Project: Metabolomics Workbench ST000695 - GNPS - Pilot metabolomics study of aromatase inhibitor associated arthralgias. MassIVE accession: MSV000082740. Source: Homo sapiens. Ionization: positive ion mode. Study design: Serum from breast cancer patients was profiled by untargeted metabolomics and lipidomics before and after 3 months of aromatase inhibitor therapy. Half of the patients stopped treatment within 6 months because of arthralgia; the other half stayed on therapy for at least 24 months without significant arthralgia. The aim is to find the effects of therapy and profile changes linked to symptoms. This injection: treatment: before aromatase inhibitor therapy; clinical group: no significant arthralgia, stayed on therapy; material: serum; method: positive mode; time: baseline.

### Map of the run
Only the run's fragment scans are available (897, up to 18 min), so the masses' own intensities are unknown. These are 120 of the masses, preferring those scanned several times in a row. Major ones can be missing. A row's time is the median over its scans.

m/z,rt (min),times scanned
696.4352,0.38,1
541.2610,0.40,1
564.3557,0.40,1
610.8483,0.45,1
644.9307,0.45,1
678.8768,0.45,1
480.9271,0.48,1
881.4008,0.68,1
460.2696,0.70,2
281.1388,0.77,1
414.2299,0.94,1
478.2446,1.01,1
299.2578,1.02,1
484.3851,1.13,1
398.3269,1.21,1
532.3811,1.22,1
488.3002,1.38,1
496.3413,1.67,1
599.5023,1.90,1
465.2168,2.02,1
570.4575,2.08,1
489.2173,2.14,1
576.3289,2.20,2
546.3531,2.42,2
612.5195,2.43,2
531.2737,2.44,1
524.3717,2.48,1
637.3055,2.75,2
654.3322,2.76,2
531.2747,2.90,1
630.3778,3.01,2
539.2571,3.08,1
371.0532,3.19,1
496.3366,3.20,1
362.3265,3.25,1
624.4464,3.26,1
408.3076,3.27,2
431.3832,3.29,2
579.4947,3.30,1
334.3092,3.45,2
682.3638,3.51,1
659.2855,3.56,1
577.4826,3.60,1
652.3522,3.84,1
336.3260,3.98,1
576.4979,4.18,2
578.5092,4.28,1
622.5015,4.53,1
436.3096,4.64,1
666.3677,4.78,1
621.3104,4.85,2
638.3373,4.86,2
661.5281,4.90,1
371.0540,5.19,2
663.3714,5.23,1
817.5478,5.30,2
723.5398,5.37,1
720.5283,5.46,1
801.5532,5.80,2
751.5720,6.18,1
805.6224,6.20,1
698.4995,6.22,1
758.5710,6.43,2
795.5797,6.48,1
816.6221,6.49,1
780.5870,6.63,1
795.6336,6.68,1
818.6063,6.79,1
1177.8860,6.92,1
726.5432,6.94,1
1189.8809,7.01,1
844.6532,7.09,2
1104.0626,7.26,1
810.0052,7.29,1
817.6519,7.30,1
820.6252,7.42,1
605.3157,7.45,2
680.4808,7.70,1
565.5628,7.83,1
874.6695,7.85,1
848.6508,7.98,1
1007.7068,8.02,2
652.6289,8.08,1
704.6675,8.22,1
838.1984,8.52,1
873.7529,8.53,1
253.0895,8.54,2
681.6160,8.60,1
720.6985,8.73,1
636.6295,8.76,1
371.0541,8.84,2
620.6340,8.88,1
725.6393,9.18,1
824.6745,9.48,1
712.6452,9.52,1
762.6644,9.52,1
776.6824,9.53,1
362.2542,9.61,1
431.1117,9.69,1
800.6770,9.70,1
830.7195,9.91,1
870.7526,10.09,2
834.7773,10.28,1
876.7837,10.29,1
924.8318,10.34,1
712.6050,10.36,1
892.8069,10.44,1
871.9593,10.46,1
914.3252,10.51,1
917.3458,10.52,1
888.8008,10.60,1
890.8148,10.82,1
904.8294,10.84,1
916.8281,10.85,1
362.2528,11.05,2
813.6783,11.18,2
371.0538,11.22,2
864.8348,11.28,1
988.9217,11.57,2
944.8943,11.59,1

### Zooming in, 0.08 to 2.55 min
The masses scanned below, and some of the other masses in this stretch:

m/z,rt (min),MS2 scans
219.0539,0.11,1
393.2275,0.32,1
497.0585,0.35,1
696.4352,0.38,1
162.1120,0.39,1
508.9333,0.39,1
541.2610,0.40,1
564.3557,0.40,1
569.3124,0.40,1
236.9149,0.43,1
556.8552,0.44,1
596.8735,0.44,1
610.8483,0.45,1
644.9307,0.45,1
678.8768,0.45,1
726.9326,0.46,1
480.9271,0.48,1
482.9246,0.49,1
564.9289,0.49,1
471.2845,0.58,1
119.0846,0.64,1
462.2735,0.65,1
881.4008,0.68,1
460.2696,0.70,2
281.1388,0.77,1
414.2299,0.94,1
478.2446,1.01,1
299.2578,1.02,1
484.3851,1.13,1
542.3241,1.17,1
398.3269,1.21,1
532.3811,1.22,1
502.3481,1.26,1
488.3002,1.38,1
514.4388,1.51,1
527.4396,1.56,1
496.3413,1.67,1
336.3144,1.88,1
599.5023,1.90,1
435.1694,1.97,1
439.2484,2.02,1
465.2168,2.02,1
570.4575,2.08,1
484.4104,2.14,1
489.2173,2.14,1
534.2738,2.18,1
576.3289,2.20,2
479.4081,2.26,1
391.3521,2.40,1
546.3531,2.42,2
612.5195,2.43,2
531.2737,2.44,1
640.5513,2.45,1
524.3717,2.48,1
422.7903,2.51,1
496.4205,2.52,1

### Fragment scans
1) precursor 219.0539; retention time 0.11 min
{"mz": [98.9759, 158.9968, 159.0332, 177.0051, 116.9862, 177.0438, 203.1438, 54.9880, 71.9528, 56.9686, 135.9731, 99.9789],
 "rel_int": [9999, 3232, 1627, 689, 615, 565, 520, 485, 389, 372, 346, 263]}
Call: Likely metal adduct ion.

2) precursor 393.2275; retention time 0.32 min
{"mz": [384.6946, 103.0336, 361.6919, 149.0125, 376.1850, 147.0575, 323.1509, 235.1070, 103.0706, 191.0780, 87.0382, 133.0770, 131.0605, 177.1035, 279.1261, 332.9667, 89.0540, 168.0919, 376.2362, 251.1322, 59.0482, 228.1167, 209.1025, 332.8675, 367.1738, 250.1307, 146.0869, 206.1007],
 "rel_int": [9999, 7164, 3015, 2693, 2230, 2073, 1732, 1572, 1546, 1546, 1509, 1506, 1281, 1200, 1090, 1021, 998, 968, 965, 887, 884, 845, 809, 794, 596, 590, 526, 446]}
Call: By mass alone: 131.0605 C8H7N2+, 59.0482 C3H7O+. No confident formula. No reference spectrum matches.

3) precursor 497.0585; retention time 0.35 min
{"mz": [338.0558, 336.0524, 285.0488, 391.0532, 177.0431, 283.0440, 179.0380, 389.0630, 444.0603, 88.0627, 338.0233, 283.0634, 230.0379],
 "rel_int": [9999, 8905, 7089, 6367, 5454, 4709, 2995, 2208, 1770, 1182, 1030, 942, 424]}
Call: Likely inorganic or metal-containing ion. This scan alone may not settle the call.

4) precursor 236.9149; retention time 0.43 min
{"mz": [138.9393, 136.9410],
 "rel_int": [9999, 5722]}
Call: Likely inorganic or metal-containing ion. This scan alone may not settle the call.

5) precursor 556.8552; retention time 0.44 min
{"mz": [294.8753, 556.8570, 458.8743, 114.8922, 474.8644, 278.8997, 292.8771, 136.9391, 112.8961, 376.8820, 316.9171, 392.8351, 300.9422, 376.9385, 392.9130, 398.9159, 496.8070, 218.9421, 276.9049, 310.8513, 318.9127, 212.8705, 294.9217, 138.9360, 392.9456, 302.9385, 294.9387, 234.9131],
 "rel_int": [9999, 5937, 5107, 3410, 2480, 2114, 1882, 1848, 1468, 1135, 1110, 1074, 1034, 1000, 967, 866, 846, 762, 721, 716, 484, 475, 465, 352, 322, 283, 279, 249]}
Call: Likely inorganic or metal-containing ion.

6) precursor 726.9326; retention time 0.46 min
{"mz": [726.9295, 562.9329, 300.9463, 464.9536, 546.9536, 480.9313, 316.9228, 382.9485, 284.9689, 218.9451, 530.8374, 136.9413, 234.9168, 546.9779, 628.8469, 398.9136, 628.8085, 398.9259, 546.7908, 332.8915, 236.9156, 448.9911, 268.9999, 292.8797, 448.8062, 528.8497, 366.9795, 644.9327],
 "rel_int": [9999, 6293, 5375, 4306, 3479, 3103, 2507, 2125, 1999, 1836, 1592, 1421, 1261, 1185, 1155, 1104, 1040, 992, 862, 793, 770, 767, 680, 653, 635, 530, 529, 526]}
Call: Likely salt cluster ion: C14H24O18PNa6K2+.

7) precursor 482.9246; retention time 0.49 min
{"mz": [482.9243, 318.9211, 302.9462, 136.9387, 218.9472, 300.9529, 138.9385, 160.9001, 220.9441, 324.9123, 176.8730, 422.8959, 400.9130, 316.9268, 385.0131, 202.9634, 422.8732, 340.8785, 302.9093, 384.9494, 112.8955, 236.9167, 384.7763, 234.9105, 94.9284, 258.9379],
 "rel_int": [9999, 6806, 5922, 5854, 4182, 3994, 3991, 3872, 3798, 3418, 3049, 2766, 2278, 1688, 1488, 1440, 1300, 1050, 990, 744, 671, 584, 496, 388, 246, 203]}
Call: Likely inorganic or metal-containing ion.

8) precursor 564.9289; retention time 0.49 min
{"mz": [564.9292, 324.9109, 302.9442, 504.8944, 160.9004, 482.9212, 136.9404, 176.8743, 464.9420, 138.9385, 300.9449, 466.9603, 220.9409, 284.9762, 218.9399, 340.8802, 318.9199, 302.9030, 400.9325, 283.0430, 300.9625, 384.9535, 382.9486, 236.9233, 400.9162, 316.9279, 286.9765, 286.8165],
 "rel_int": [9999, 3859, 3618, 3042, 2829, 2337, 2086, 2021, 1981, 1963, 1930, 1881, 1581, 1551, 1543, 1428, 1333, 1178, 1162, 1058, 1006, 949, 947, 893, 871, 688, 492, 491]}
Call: Likely inorganic or metal-containing ion. This scan alone may not settle the call.

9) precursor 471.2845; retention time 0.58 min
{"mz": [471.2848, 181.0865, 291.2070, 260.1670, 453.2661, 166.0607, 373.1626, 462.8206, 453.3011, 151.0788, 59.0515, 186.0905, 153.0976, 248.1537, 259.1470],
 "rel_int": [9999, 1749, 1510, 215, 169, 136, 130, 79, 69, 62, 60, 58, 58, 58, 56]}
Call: Ion formula probably C27H39N2O5+.
Fragment ions:
  181.0865 C10H13O3+
  291.2070 C17H27N2O2+ (C10H12O3 lost)
  471.2848 C27H39N2O5+ precursor

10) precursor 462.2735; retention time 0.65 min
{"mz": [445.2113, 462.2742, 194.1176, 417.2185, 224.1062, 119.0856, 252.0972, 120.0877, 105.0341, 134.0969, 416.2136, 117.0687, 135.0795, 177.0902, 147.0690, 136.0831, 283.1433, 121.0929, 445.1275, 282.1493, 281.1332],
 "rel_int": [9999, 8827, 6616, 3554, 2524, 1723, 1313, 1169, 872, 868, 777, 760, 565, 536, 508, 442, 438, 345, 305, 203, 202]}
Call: Precursor loses C2H7N to 417.2185. By mass alone: 134.0969 C9H12N+, 119.0856 C9H11+. No confident formula. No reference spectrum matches.

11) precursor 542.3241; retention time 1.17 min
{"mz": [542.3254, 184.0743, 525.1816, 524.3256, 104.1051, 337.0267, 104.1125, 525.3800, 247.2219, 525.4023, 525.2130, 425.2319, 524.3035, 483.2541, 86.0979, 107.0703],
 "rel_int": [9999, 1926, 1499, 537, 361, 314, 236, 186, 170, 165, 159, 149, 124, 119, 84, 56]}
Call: Composition C28H49NO7P+; not identified further. This scan alone may not settle the call.

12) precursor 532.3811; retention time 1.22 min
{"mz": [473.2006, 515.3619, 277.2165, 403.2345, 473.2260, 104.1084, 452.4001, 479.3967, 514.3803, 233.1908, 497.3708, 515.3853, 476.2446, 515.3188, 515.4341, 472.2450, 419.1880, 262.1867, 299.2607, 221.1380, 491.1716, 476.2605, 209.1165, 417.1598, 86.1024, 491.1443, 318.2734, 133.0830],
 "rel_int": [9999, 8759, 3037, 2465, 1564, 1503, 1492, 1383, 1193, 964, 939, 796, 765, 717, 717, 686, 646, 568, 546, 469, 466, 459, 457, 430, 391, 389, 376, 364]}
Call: Ion formula probably C28H54NO8+. This scan alone may not settle the call.

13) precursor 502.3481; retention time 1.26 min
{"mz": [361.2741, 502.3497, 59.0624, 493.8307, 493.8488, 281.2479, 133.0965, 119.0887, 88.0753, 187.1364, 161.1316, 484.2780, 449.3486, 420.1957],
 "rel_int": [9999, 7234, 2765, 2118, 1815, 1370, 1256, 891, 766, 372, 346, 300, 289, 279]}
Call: By mass alone: 133.0965 C5H13N2O2+, 88.0753 C4H10NO+. No confident formula. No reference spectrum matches.

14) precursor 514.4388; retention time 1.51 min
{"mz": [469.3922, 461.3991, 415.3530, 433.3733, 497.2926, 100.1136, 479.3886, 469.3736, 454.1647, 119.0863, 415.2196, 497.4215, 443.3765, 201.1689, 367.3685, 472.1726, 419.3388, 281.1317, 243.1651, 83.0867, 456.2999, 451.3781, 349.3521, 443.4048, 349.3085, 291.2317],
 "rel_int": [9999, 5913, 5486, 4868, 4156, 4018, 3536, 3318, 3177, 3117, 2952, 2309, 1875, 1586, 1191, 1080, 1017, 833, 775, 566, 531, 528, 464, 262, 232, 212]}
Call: By mass alone: 119.0863 C9H11+, 83.0867 C6H11+. No confident formula. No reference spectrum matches.

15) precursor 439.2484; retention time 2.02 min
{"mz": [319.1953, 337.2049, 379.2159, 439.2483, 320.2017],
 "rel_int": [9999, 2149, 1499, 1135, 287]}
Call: Ranked ion formulas (unconfirmed): C28H31N4O+, score 0.34. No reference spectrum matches.

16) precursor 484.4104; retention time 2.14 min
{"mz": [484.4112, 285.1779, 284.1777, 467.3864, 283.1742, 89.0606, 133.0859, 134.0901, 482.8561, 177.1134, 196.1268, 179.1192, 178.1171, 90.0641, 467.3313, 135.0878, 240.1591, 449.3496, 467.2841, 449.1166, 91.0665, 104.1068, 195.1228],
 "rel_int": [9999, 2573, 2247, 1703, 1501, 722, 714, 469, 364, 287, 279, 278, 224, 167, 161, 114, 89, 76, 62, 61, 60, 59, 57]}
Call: Precursor loses NH3 to 467.3864. By mass alone: 89.0606 C4H9O2+. Commonly read as 89.0606 (polyethylene glycol unit), though other structures fit. No confident formula. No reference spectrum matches.

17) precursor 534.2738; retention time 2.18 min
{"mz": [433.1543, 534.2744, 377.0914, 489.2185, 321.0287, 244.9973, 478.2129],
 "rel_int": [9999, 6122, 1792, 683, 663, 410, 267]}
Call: Ranked ion formulas (unconfirmed): C25H46NO7P2+, score 0.19. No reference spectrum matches.

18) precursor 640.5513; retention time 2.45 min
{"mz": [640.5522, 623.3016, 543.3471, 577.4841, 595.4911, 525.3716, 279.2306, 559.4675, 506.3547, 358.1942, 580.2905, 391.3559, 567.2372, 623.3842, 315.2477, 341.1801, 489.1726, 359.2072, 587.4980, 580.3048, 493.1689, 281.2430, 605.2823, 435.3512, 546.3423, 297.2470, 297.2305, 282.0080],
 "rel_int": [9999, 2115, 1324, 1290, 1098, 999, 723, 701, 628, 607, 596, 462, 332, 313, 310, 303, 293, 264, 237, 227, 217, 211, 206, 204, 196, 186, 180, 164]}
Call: Ion formula probably C38H74NO6+. This scan alone may not settle the call.

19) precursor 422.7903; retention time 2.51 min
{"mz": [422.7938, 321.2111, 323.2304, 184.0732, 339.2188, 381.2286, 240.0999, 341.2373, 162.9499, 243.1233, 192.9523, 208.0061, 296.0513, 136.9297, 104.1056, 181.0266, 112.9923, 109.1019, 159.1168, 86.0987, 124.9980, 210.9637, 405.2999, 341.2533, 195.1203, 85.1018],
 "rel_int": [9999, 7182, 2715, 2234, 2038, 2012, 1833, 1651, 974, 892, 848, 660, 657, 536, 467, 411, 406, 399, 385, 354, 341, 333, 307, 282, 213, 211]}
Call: By mass alone: 159.1168 C12H15+, 109.1019 C8H13+. No confident formula. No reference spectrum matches.

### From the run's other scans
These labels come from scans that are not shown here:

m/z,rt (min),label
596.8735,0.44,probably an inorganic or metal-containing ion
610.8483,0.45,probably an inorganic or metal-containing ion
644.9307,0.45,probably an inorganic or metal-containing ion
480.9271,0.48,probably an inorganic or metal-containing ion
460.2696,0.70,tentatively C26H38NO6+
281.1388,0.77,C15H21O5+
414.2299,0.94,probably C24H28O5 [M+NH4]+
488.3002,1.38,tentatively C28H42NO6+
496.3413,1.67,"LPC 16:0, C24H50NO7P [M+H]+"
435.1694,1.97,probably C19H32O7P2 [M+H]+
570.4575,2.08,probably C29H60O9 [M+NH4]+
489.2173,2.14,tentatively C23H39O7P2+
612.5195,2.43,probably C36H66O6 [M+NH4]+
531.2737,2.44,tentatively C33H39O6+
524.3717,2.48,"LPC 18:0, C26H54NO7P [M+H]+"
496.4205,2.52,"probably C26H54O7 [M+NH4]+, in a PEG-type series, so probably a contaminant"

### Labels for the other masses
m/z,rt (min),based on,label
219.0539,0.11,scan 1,probably a metal adduct ion
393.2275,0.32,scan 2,no label
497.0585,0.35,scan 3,probably an inorganic or metal-containing ion
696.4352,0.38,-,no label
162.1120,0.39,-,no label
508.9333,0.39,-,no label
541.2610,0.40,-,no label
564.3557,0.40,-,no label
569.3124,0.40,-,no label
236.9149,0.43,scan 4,probably an inorganic or metal-containing ion
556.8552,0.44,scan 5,probably an inorganic or metal-containing ion
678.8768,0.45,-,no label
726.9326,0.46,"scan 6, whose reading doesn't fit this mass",no label
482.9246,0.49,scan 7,probably an inorganic or metal-containing ion
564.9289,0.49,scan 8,probably an inorganic or metal-containing ion
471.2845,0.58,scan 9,tentatively C27H39N2O5+
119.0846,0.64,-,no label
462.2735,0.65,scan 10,no label
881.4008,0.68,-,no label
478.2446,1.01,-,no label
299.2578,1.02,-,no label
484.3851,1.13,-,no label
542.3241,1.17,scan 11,probably C28H49NO7P+
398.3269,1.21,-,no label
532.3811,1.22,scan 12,tentatively C28H54NO8+
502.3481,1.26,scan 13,no label
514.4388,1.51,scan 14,no label
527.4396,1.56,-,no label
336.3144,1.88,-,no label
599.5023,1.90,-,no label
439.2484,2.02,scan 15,no label
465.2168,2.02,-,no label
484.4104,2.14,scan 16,no label
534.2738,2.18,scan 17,no label
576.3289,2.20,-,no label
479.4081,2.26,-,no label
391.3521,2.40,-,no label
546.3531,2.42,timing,probably [M+Na]+ of the molecule that gives 524.3717 (LPC 18:0)
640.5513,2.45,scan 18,tentatively C38H74NO6+
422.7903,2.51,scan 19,no label

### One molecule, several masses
- At 2.48 min, 2 masses probably come from one molecule, LPC 18:0 (C26H54NO7P): 524.3717 [M+H]+ and 546.3531 [M+Na]+.